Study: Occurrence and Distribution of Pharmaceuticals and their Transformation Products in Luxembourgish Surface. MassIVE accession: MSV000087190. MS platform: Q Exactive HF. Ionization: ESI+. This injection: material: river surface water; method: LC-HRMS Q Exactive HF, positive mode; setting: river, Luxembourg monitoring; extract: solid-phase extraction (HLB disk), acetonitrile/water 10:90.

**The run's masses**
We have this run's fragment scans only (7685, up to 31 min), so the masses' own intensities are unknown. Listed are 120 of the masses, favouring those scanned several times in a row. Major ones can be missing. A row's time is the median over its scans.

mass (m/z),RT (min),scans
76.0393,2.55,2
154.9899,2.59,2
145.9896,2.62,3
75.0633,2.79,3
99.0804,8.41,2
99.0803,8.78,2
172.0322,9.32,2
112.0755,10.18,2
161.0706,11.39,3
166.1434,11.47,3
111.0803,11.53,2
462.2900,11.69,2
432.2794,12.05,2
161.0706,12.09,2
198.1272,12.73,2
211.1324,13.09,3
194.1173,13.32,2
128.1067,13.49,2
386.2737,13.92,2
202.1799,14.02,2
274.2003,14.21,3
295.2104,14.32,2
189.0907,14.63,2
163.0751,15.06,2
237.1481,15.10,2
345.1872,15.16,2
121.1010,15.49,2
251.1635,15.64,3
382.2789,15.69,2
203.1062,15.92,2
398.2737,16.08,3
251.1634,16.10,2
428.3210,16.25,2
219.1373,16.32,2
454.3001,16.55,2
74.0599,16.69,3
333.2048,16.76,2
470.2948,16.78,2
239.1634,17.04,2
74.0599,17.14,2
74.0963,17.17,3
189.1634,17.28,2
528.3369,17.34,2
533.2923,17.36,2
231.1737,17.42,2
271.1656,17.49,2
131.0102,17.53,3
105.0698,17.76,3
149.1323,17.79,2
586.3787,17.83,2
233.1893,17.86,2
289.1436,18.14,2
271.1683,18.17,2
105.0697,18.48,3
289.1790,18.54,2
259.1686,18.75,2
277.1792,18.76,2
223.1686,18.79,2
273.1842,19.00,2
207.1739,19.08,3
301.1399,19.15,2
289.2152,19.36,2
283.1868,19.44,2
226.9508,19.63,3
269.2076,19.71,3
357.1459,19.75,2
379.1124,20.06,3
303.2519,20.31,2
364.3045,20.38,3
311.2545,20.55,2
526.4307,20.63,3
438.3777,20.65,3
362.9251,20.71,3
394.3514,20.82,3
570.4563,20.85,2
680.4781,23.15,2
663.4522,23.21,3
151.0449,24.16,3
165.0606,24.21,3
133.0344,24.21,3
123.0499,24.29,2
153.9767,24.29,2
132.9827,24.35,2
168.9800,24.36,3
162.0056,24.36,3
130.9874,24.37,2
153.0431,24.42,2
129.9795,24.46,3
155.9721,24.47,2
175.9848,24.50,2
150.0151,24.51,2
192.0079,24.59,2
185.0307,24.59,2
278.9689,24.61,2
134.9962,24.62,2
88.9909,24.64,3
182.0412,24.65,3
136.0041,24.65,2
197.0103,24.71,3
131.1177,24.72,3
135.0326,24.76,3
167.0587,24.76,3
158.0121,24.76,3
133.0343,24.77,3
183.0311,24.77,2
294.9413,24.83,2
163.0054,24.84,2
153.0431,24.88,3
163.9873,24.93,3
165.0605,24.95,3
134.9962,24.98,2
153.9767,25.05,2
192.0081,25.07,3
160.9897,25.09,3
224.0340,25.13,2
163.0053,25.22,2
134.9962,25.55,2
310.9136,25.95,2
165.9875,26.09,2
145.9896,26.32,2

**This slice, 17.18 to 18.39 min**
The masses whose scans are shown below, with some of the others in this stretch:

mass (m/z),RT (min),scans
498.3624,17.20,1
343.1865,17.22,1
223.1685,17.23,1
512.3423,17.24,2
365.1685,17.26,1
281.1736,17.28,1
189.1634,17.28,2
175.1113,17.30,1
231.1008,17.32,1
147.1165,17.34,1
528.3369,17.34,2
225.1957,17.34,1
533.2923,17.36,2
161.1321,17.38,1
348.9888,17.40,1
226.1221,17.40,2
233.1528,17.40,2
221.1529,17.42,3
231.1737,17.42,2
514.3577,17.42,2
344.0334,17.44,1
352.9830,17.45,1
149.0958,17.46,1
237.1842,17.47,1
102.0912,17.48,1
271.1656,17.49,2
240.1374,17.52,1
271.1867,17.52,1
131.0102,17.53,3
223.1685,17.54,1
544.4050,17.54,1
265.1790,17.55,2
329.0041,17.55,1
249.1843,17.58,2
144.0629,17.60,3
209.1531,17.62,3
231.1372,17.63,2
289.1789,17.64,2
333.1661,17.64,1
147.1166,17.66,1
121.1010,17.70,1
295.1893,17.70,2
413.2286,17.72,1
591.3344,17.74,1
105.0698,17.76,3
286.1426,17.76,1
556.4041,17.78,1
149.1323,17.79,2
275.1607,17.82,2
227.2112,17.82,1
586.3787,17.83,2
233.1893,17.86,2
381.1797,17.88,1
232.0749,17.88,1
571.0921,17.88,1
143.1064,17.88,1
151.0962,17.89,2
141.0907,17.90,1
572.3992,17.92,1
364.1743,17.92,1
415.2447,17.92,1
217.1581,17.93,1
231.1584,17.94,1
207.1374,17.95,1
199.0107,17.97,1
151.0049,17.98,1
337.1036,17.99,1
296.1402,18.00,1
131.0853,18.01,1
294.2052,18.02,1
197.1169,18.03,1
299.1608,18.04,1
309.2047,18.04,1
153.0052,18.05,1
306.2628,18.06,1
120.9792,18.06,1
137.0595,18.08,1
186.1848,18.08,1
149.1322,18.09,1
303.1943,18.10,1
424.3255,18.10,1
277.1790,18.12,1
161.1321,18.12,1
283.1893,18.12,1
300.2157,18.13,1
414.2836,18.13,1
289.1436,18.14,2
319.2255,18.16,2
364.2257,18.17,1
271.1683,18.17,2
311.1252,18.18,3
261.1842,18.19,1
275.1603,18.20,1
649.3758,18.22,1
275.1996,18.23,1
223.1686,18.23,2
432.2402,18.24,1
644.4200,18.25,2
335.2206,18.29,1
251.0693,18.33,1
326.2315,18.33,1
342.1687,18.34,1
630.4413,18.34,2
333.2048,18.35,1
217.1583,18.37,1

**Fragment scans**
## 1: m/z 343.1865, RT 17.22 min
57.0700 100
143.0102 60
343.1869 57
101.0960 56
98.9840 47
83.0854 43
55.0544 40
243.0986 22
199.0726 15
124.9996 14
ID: C14H32O7P+; most likely C14H31O7P as [M+H]+. No structure assigned. Estimated probability 0.94.
Fragment ions: 343.1869 = precursor; 243.0986 = C8H20O6P+; 199.0726 = C6H16O5P+; 143.0102 = C2H8O5P+; 124.9996 = C2H6O4P+; 101.0960 = C6H13O+; 98.9840 = H4O4P+; 83.0854 = C6H11+; 57.0700 = C4H9+; 55.0544 = C4H7+

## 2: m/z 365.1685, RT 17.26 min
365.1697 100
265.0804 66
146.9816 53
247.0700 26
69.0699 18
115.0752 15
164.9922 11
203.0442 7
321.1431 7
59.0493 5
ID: Comes out with scan 1, and the two masses fit one molecule, C14H31O7P, as [M+H]+ there and [M+Na]+ here. [M+Na]+ of C14H31O7P, probably bis(2-butoxyethyl) 2-hydroxyethyl phosphate, CCCCOCCOP(=O)(OCCO)OCCOCCCC. Estimated probability 0.71.
Chance of each structure for C14H31O7P [M+Na]+: bis(2-butoxyethyl) 2-hydroxyethyl phosphate, CCCCOCCOP(=O)(OCCO)OCCOCCCC: 0.71; not listed: 0.29
Fragment ions: 365.1697 = precursor; 321.1431 = C12H27NaO6P+ (loss of C2H4O); 265.0804 = C8H19NaO6P+; 247.0700 = C8H17NaO5P+; 203.0442 = C6H13NaO4P+; 164.9922 = C2H7NaO5P+; 146.9816 = C2H5NaO4P+; 115.0752 = C6H11O2+; 69.0699 = C5H9+; 59.0493 = C3H7O+

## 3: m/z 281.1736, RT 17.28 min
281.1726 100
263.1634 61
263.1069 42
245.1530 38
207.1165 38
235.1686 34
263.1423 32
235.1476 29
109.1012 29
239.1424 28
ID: Composition C16H25O4+; not identified further. Estimated probability 0.99.
Fragment ions: 281.1726 = precursor; 263.1634 = C16H23O3+ (loss of H2O); 245.1530 = C16H21O2+ (loss of 2 H2O); 235.1686 = C15H23O2+ (loss of CH2O2); 109.1012 = C8H13+

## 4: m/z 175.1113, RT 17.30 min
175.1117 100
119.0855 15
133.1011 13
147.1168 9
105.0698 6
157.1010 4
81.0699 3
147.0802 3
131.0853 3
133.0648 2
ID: Composition C12H15O+; not identified further. Estimated probability 1.00.
Fragment ions: 175.1117 = precursor; 157.1010 = C12H13+ (loss of H2O); 147.1168 = C11H15+ (loss of CO); 147.0802 = C10H11O+ (loss of C2H4); 133.1011 = C10H13+ (loss of C2H2O); 133.0648 = C9H9O+ (loss of C3H6); 131.0853 = C10H11+ (loss of C2H4O); 119.0855 = C9H11+ (loss of C3H4O); 105.0698 = C8H9+ (loss of C4H6O); 81.0699 = C6H9+ (loss of C6H6O)

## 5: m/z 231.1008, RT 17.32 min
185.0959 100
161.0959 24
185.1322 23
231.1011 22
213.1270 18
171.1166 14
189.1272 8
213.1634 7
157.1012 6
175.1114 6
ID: C14H15O3+; most likely C14H14O3 as [M+H]+. No structure assigned. Estimated probability 0.95.
Fragment ions: 231.1011 = precursor; 185.0959 = C13H13O+ (loss of CH2O2); 175.1114 = C12H15O+ (loss of C2O2); 161.0959 = C11H13O+ (loss of C3H2O2); 157.1012 = C12H13+ (loss of C2H2O3)

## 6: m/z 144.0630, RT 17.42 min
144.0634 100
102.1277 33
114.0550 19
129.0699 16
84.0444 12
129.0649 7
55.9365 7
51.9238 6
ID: No confident match or formula.

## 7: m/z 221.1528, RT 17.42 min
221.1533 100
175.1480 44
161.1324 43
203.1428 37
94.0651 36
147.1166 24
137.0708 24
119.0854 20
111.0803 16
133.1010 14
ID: Composition C14H21O2+; not identified further. Estimated probability 1.00.
Fragment ions: 221.1533 = precursor; 203.1428 = C14H19O+ (loss of H2O); 175.1480 = C13H19+ (loss of CH2O2); 161.1324 = C12H17+ (loss of C2H4O2); 147.1166 = C11H15+ (loss of C3H6O2); 133.1010 = C10H13+ (loss of C4H8O2); 119.0854 = C9H11+; 111.0803 = C7H11O+

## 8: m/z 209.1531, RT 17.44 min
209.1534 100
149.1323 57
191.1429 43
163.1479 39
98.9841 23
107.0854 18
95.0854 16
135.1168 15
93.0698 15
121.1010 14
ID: Composition C13H21O2+; not identified further. Estimated probability 0.92.
Fragment ions: 209.1534 = precursor; 191.1429 = C13H19O+ (loss of H2O); 163.1479 = C12H19+ (loss of CH2O2); 149.1323 = C11H17+ (loss of C2H4O2); 135.1168 = C10H15+ (loss of C3H6O2); 121.1010 = C9H13+ (loss of C4H8O2); 107.0854 = C8H11+; 95.0854 = C7H11+; 93.0698 = C7H9+

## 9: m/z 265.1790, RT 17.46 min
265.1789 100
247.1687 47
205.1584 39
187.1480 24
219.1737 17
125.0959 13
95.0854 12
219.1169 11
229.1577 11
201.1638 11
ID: Composition C16H25O3+; not identified further. Estimated probability 0.99.
Fragment ions: 265.1789 = precursor; 247.1687 = C16H23O2+ (loss of H2O); 229.1577 = C16H21O+ (loss of 2 H2O); 219.1737 = C15H23O+ (loss of CH2O2); 205.1584 = C14H21O+ (loss of C2H4O2); 201.1638 = C15H21+ (loss of CH2O2 + H2O); 187.1480 = C14H19+ (loss of C2H6O3); 125.0959 = C8H13O+; 95.0854 = C7H11+

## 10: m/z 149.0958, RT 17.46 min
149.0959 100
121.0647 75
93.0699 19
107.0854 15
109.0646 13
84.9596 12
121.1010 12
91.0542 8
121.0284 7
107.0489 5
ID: Composition C10H13O+; not identified further. Estimated probability 1.00.
Fragment ions: 149.0959 = precursor; 121.1010 = C9H13+ (loss of CO); 121.0647 = C8H9O+ (loss of C2H4); 109.0646 = C7H9O+ (loss of C3H4); 107.0854 = C8H11+ (loss of C2H2O); 107.0489 = C7H7O+ (loss of C3H6); 93.0699 = C7H9+ (loss of C3H4O); 91.0542 = C7H7+ (loss of C3H6O)

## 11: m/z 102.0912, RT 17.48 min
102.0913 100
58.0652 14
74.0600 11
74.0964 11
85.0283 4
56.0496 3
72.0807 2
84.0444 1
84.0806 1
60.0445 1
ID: Composition C5H12NO+; not identified further. Estimated probability 1.00.
Fragment ions: 102.0913 = precursor; 84.0806 = C5H10N+ (loss of H2O); 74.0964 = C4H12N+ (loss of CO); 74.0600 = C3H8NO+ (loss of C2H4); 72.0807 = C4H10N+ (loss of CH2O); 60.0445 = C2H6NO+ (loss of C3H6); 58.0652 = C3H8N+ (loss of C2H4O); 56.0496 = C3H6N+ (loss of C2H6O)

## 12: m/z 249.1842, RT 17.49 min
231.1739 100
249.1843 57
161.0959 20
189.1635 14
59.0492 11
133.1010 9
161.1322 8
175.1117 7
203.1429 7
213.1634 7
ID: C16H25O2+; most likely C16H24O2 as [M+H]+. No structure assigned. Estimated probability 0.80.
Fragment ions: 249.1843 = precursor; 231.1739 = C16H23O+ (loss of H2O); 213.1634 = C16H21+ (loss of 2 H2O); 203.1429 = C14H19O+ (loss of C2H6O); 189.1635 = C14H21+ (loss of C2H4O2); 175.1117 = C12H15O+ (loss of C4H10O); 161.1322 = C12H17+ (loss of C4H8O2); 161.0959 = C11H13O+ (loss of C5H12O); 133.1010 = C10H13+; 59.0492 = C3H7O+

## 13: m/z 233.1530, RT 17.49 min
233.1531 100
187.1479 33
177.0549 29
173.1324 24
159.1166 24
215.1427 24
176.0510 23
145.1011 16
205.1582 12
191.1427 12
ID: Composition C15H21O2+; not identified further. Estimated probability 1.00.
Fragment ions: 233.1531 = precursor; 215.1427 = C15H19O+ (loss of H2O); 205.1582 = C14H21O+ (loss of CO); 191.1427 = C13H19O+ (loss of C2H2O); 187.1479 = C14H19+ (loss of CH2O2); 173.1324 = C13H17+ (loss of C2H4O2); 159.1166 = C12H15+ (loss of C3H6O2); 145.1011 = C11H13+ (loss of C4H8O2)

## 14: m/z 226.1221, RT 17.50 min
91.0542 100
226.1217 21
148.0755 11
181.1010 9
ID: C15H16NO+; most likely C15H15NO as [M+H]+. No structure assigned. Estimated probability 0.99.
Chance of each structure for C15H15NO [M+H]+: N,N-dibenzylformamide, O=CN(Cc1ccccc1)Cc1ccccc1: 0.35; N-Benzyl-2-phenylacetamide, O=C(Cc1ccccc1)NCc1ccccc1: 0.12; not listed: 0.53
Fragment ions: 226.1217 = precursor; 181.1010 = C14H13+ (loss of CH3NO); 148.0755 = C9H10NO+ (loss of C6H6); 91.0542 = C7H7+

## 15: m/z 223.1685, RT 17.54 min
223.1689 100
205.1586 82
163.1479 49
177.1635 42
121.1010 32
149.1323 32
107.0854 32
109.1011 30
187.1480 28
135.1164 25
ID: C14H23O2+; most likely C14H22O2 as [M+H]+. No structure assigned. Estimated probability 0.85.
Fragment ions: 223.1689 = precursor; 205.1586 = C14H21O+ (loss of H2O); 187.1480 = C14H19+ (loss of 2 H2O); 177.1635 = C13H21+ (loss of CH2O2); 163.1479 = C12H19+ (loss of C2H4O2); 149.1323 = C11H17+ (loss of C3H6O2); 135.1164 = C10H15+ (loss of C4H8O2); 121.1010 = C9H13+; 109.1011 = C8H13+; 107.0854 = C8H11+

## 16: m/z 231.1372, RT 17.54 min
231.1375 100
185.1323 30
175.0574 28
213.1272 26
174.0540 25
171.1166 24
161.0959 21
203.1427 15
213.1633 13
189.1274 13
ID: Composition C15H19O2+; not identified further. Estimated probability 1.00.
Chance of each structure for C15H18O2 [M+H]+: Dehydrocostus lactone, C=C1C(=O)OC2C1CCC(=C)C1CCC(=C)C12: 0.11; not listed: 0.89
Fragment ions: 231.1375 = precursor; 213.1272 = C15H17O+ (loss of H2O); 203.1427 = C14H19O+ (loss of CO); 189.1274 = C13H17O+ (loss of C2H2O); 185.1323 = C14H17+ (loss of CH2O2); 171.1166 = C13H15+ (loss of C2H4O2); 161.0959 = C11H13O+ (loss of C4H6O)

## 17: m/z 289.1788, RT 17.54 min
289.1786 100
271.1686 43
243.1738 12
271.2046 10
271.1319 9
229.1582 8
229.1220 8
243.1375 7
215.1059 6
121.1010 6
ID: Composition C18H25O3+; not identified further. Estimated probability 0.99.
Fragment ions: 289.1786 = precursor; 271.1686 = C18H23O2+ (loss of H2O); 243.1738 = C17H23O+ (loss of CH2O2); 243.1375 = C16H19O2+ (loss of C2H6O); 229.1582 = C16H21O+ (loss of C2H4O2); 229.1220 = C15H17O2+ (loss of C3H8O); 215.1059 = C14H15O2+ (loss of C4H10O); 121.1010 = C9H13+

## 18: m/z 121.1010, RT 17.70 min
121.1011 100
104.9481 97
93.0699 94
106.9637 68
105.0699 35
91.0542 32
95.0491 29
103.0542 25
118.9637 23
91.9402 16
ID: Composition C9H13+; not identified further.

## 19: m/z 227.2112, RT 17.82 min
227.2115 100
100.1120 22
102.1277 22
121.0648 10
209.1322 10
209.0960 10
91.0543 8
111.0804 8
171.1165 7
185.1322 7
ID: C13H27N2O+; most likely C13H26N2O as [M+H]+. No structure assigned. This scan alone may not settle the call. Estimated probability 0.91.
Chance of each structure for C13H26N2O [M+H]+: 1-cyclohexyl-3-(3-methylpentan-2-yl)urea, CCC(C)C(C)NC(=O)NC1CCCCC1: 0.08; 1-cyclohexyl-3-(3,3-dimethylbutan-2-yl)urea, CC(NC(=O)NC1CCCCC1)C(C)(C)C: 0.05; not listed: 0.87
Fragment ions: 227.2115 = precursor; 121.0648 = C8H9O+; 111.0804 = C7H11O+; 102.1277 = C6H16N+; 100.1120 = C6H14N+; 91.0543 = C7H7+

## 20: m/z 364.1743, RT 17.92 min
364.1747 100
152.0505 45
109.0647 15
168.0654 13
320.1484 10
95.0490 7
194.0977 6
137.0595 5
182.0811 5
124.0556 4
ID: C19H26NO6+; most likely C19H25NO6 as [M+H]+. No structure assigned. This scan alone may not settle the call. Estimated probability 0.76.
Fragment ions: 364.1747 = precursor; 320.1484 = C17H22NO5+ (loss of C2H4O); 194.0977 = C14H12N+; 182.0811 = C9H12NO3+; 168.0654 = C8H10NO3+; 152.0505 = C11H6N+; 137.0595 = C8H9O2+; 109.0647 = C7H9O+; 95.0490 = C6H7O+

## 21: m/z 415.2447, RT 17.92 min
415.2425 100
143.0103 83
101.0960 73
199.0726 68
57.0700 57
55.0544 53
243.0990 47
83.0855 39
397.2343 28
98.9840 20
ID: C18H40O8P+; most likely C18H39O8P as [M+H]+. No structure assigned. Estimated probability 0.97.
Chance of each structure for C18H39O8P [M+H]+: bis(2-butoxyethyl) 2-(3-hydroxybutoxy)ethyl phosphate, CCCCOCCOP(=O)(OCCOCCCC)OCCOCCC(C)O: 0.24; bis(2-butoxyethyl) 2-(4-hydroxybutoxy)ethyl phosphate, CCCCOCCOP(=O)(OCCOCCCC)OCCOCCCCO: 0.11; bis(2-butoxyethyl) 2-(2-hydroxybutoxy)ethyl phosphate, CCCCOCCOP(=O)(OCCOCCCC)OCCOCC(O)CC (in silico): 0.04; not listed: 0.61
Fragment ions: 415.2425 = precursor; 397.2343 = C18H38O7P+ (loss of H2O); 243.0990 = C8H20O6P+; 199.0726 = C6H16O5P+; 143.0103 = C2H8O5P+; 101.0960 = C6H13O+; 98.9840 = H4O4P+; 83.0855 = C6H11+; 57.0700 = C4H9+; 55.0544 = C4H7+

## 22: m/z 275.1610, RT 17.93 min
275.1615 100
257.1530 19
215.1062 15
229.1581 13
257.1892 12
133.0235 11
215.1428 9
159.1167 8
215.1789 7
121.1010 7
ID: C15H24NaO3+; most likely C15H24O3 as [M+Na]+. No structure assigned. This ion alone may not settle the call. Estimated probability 0.78.
Fragment ions: 275.1615 = precursor; 257.1530 = C15H22NaO2+ (loss of H2O); 215.1428 = C15H19O+; 159.1167 = C12H15+; 121.1010 = C9H13+

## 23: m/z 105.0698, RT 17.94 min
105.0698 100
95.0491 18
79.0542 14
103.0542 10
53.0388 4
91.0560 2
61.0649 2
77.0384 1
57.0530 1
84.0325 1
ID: Composition C8H9+; not identified further.

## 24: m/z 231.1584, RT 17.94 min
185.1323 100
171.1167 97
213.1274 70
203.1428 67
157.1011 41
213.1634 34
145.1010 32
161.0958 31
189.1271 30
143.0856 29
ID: Best ion formula, uncertain: C12H23O4+. This ion alone may not settle the call.

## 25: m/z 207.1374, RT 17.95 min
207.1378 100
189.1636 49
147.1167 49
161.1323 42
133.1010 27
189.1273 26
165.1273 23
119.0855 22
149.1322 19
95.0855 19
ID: Composition C13H19O2+; not identified further. Estimated probability 1.00.
Fragment ions: 207.1378 = precursor; 189.1273 = C13H17O+ (loss of H2O); 165.1273 = C11H17O+ (loss of C2H2O); 161.1323 = C12H17+ (loss of CH2O2); 149.1322 = C11H17+ (loss of C2H2O2); 147.1167 = C11H15+ (loss of C2H4O2); 133.1010 = C10H13+ (loss of C3H6O2); 119.0855 = C9H11+ (loss of C4H8O2); 95.0855 = C7H11+

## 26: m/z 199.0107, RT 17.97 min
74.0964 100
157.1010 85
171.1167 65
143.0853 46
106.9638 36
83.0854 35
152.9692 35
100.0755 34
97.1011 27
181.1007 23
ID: Probably not a sample metabolite as such: nickel adduct ion, NiC4H13O5+. This scan alone may not settle the call. Estimated probability 0.72.

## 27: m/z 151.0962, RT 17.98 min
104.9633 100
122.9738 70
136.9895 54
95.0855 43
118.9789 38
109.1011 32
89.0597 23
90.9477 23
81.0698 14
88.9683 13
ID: C6H15O4+; most likely C6H14O4 as [M+H]+. No structure assigned. Much of the strong signal is not assigned to this ion.

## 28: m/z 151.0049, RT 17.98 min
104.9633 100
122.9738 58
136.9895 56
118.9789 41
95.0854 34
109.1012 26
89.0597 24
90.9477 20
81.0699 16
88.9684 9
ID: Reads as inorganic or metal-containing ion. Estimated probability 0.80.

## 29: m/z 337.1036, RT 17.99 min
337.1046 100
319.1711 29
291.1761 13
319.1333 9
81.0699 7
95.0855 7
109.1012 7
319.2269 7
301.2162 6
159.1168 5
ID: Best ion formula, uncertain: C18H18NaO5+.

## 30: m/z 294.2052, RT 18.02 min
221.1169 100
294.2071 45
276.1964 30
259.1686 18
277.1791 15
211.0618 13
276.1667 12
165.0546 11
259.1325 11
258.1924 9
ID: C17H28NO3+; most likely C17H27NO3 as [M+H]+. No structure assigned. Estimated probability 0.84.
Fragment ions: 294.2071 = precursor; 277.1791 = C17H25O3+ (loss of NH3); 276.1964 = C17H26NO2+ (loss of H2O); 259.1686 = C17H23O2+ (loss of H2O + NH3); 221.1169 = C13H17O3+ (loss of C4H11N); 165.0546 = C9H9O3+

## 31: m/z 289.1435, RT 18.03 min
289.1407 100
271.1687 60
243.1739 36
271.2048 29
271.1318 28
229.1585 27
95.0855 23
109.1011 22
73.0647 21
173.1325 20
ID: Best ion formula, uncertain: C17H21O4+. This scan alone may not settle the call. Estimated probability 0.75.
Fragment ions: 289.1407 = precursor; 271.1318 = C17H19O3+ (loss of H2O); 173.1325 = C13H17+; 109.1011 = C8H13+; 95.0855 = C7H11+; 73.0647 = C4H9O+

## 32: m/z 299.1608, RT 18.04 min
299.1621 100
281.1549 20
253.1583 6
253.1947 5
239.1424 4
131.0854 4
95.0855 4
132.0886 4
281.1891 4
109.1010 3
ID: Best ion formula, uncertain: C17H24NaO3+. This ion alone may not settle the call. Estimated probability 0.53.
Fragment ions: 299.1621 = precursor; 131.0854 = C10H11+; 109.1010 = C8H13+; 95.0855 = C7H11+

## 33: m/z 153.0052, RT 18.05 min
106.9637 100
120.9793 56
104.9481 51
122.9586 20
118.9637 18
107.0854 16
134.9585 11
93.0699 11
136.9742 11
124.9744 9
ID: Reads as inorganic or metal-containing ion. This scan alone may not settle the call. Estimated probability 0.78.

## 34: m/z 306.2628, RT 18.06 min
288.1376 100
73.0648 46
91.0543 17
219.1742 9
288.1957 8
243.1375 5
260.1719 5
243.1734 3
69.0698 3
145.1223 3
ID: Best ion formula, uncertain: C16H36NO4+. This scan alone may not settle the call.

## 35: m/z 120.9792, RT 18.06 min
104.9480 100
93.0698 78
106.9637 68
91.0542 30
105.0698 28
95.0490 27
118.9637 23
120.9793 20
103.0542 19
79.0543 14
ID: Probably not a sample metabolite as such: nickel adduct ion, NiC2H7O2+. Estimated probability 0.88.

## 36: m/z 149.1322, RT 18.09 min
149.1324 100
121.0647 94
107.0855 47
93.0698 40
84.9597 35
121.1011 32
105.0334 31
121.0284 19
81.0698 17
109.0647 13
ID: Composition C11H17+; not identified further.

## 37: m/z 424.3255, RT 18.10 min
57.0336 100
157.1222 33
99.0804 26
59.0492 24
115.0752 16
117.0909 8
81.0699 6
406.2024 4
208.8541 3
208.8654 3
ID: [M+NH4]+ of C21H42O7; best candidate, uncertain: C=CCOCC(C)OCC(C)OCC(C)OCC(C)OCC(C)OCC(C)O. Estimated probability 0.60.
Chance of each structure for C21H42O7 [M+NH4]+: C=CCOCC(C)OCC(C)OCC(C)OCC(C)OCC(C)OCC(C)O: 0.60; C=CCOC(C)COC(C)COC(C)COC(C)COC(C)COC(C)CO (in silico): 0.03; not listed: 0.37
Fragment ions: 157.1222 = C9H17O2+; 117.0909 = C6H13O2+; 115.0752 = C6H11O2+; 99.0804 = C6H11O+; 81.0699 = C6H9+; 59.0492 = C3H7O+; 57.0336 = C3H5O+

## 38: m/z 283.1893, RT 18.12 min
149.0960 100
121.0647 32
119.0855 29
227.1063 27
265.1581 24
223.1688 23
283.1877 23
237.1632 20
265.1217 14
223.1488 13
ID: Best ion formula, uncertain: C16H27O4+. This scan alone may not settle the call. Estimated probability 0.50.
Fragment ions: 283.1877 = precursor; 223.1688 = C14H23O2+ (loss of C2H4O2); 149.0960 = C10H13O+; 121.0647 = C8H9O+; 119.0855 = C9H11+

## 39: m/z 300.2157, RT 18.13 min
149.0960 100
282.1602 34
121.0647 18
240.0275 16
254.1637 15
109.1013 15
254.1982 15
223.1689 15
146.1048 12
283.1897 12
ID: Best ion formula, uncertain: C16H30NO4+. Estimated probability 0.64.
Fragment ions: 283.1897 = C16H27O4+ (loss of NH3); 223.1689 = C14H23O2+ (loss of C2H7NO2); 149.0960 = C10H13O+; 121.0647 = C8H9O+; 109.1013 = C8H13+

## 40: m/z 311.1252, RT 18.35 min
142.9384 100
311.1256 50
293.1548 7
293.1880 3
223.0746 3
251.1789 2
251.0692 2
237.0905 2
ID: Best ion formula, uncertain: C17H20NaO4+. This ion alone may not settle the call.

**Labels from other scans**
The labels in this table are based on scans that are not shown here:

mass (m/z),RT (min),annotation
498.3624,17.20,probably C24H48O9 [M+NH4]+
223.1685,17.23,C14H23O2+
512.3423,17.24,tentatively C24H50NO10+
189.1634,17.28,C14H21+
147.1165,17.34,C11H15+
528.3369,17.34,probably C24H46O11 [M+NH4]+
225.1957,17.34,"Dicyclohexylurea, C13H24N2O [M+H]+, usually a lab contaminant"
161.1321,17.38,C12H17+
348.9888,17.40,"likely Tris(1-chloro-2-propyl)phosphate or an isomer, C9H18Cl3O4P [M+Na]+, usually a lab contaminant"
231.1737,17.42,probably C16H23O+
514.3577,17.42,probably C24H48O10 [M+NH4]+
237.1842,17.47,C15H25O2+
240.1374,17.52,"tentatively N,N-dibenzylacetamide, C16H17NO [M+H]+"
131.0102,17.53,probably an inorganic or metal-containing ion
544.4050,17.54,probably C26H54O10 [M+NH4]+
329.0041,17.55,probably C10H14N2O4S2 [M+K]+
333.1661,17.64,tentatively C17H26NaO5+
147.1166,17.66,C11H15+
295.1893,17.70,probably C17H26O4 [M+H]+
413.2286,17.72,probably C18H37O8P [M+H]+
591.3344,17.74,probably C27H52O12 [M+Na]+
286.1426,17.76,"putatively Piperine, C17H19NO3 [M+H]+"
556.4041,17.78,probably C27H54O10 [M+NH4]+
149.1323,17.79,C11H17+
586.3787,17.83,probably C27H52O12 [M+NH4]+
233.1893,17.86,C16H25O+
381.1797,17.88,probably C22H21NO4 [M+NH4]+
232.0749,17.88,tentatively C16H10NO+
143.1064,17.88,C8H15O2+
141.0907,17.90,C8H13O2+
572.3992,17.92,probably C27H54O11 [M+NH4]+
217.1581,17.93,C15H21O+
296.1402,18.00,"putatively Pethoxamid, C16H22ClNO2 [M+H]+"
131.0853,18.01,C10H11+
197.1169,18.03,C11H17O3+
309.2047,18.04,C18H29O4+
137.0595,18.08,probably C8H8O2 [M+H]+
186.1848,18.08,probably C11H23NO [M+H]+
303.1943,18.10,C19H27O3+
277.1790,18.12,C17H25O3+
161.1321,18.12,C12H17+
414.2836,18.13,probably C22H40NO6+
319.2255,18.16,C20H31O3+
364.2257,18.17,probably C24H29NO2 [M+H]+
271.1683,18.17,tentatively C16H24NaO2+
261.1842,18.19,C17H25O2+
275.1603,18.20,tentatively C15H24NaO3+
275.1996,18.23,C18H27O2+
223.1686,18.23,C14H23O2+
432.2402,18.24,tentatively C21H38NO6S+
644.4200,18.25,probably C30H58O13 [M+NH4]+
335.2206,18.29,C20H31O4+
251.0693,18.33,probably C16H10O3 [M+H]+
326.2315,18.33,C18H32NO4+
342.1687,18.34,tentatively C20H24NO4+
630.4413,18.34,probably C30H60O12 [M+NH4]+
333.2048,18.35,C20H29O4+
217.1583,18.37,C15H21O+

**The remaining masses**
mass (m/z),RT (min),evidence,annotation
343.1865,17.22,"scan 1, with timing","probably [M+H]+ of the molecule that gives 365.1685 (likely bis(2-butoxyethyl) 2-hydroxyethyl phosphate), usually a lab contaminant"
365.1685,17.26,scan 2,"likely bis(2-butoxyethyl) 2-hydroxyethyl phosphate, C14H31O7P [M+Na]+, usually a lab contaminant"
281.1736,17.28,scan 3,C16H25O4+
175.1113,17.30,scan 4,C12H15O+
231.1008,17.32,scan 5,probably C14H14O3 [M+H]+
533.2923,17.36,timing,probably [M+Na]+ of the molecule that gives 528.3369 (C24H46O11)
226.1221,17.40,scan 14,probably C15H15NO [M+H]+
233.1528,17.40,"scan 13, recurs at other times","C15H21O2+ (perhaps background, or a peak's tail)"
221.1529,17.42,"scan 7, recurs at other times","C14H21O2+ (perhaps background, or a peak's tail)"
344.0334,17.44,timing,"probably [M+NH4]+ of the molecule that gives 348.9888 (likely Tris(1-chloro-2-propyl)phosphate or an isomer), usually a lab contaminant"
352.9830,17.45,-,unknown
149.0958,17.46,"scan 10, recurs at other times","C10H13O+ (perhaps background, or a peak's tail)"
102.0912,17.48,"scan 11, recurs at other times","C5H12NO+ (perhaps background, or a peak's tail)"
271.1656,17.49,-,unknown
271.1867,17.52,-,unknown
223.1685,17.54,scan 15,probably C14H22O2 [M+H]+
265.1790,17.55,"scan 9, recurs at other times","C16H25O3+ (perhaps background, or a peak's tail)"
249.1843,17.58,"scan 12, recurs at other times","probably C16H24O2 [M+H]+ (perhaps background, or a peak's tail)"
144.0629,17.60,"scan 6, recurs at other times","unknown (perhaps background, or a peak's tail)"
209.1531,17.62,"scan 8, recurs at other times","C13H21O2+ (perhaps background, or a peak's tail)"
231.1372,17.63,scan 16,C15H19O2+
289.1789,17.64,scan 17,C18H25O3+
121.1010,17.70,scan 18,probably C9H13+
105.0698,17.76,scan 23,probably C8H9+
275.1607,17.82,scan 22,probably C15H24O3 [M+Na]+
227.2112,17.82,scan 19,probably C13H26N2O [M+H]+
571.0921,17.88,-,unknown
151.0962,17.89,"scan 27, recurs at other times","probably C6H14O4 [M+H]+ (the spectrum may be mixed) (perhaps background, or a peak's tail)"
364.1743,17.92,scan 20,probably C19H25NO6 [M+H]+
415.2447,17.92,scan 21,probably C18H39O8P [M+H]+
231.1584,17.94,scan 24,tentatively C12H23O4+
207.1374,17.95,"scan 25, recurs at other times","C13H19O2+ (perhaps background, or a peak's tail)"
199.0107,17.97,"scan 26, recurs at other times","probably a nickel adduct ion (perhaps background, or a peak's tail)"
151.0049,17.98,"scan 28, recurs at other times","probably an inorganic or metal-containing ion (perhaps background, or a peak's tail)"
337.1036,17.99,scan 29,tentatively C18H18NaO5+
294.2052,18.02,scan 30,probably C17H27NO3 [M+H]+
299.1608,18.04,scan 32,tentatively C17H24NaO3+
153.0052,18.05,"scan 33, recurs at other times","probably an inorganic or metal-containing ion (perhaps background, or a peak's tail)"
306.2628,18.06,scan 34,tentatively C16H36NO4+
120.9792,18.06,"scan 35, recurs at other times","probably a nickel adduct ion (perhaps background, or a peak's tail)"
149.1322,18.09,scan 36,probably C11H17+
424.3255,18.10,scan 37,"tentatively C=CCOCC(C)OCC(C)OCC(C)OCC(C)OCC(C)OCC(C)O, C21H42O7 [M+NH4]+, usually a lab contaminant"
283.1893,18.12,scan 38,tentatively C16H27O4+
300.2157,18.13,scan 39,tentatively C16H30NO4+
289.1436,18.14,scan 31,tentatively C17H21O4+
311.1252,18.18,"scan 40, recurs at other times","tentatively C17H20NaO4+ (perhaps background, or a peak's tail)"
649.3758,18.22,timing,probably [M+Na]+ of the molecule that gives 644.4200 (C30H58O13)

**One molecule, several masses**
- At 17.26 min, 2 masses probably come from one molecule, likely bis(2-butoxyethyl) 2-hydroxyethyl phosphate (C14H31O7P), usually a lab contaminant: 365.1685 [M+Na]+ and 343.1865 [M+H]+.
- At 17.34 min, 2 masses probably come from one molecule, C24H46O11: 528.3369 [M+NH4]+ and 533.2923 [M+Na]+.
- At 17.40 min, 2 masses probably come from one molecule, likely Tris(1-chloro-2-propyl)phosphate or an isomer (C9H18Cl3O4P), usually a lab contaminant: 348.9888 [M+Na]+ and 344.0334 [M+NH4]+.
- At 18.25 min, 2 masses probably come from one molecule, C30H58O13: 644.4200 [M+NH4]+ and 649.3758 [M+Na]+.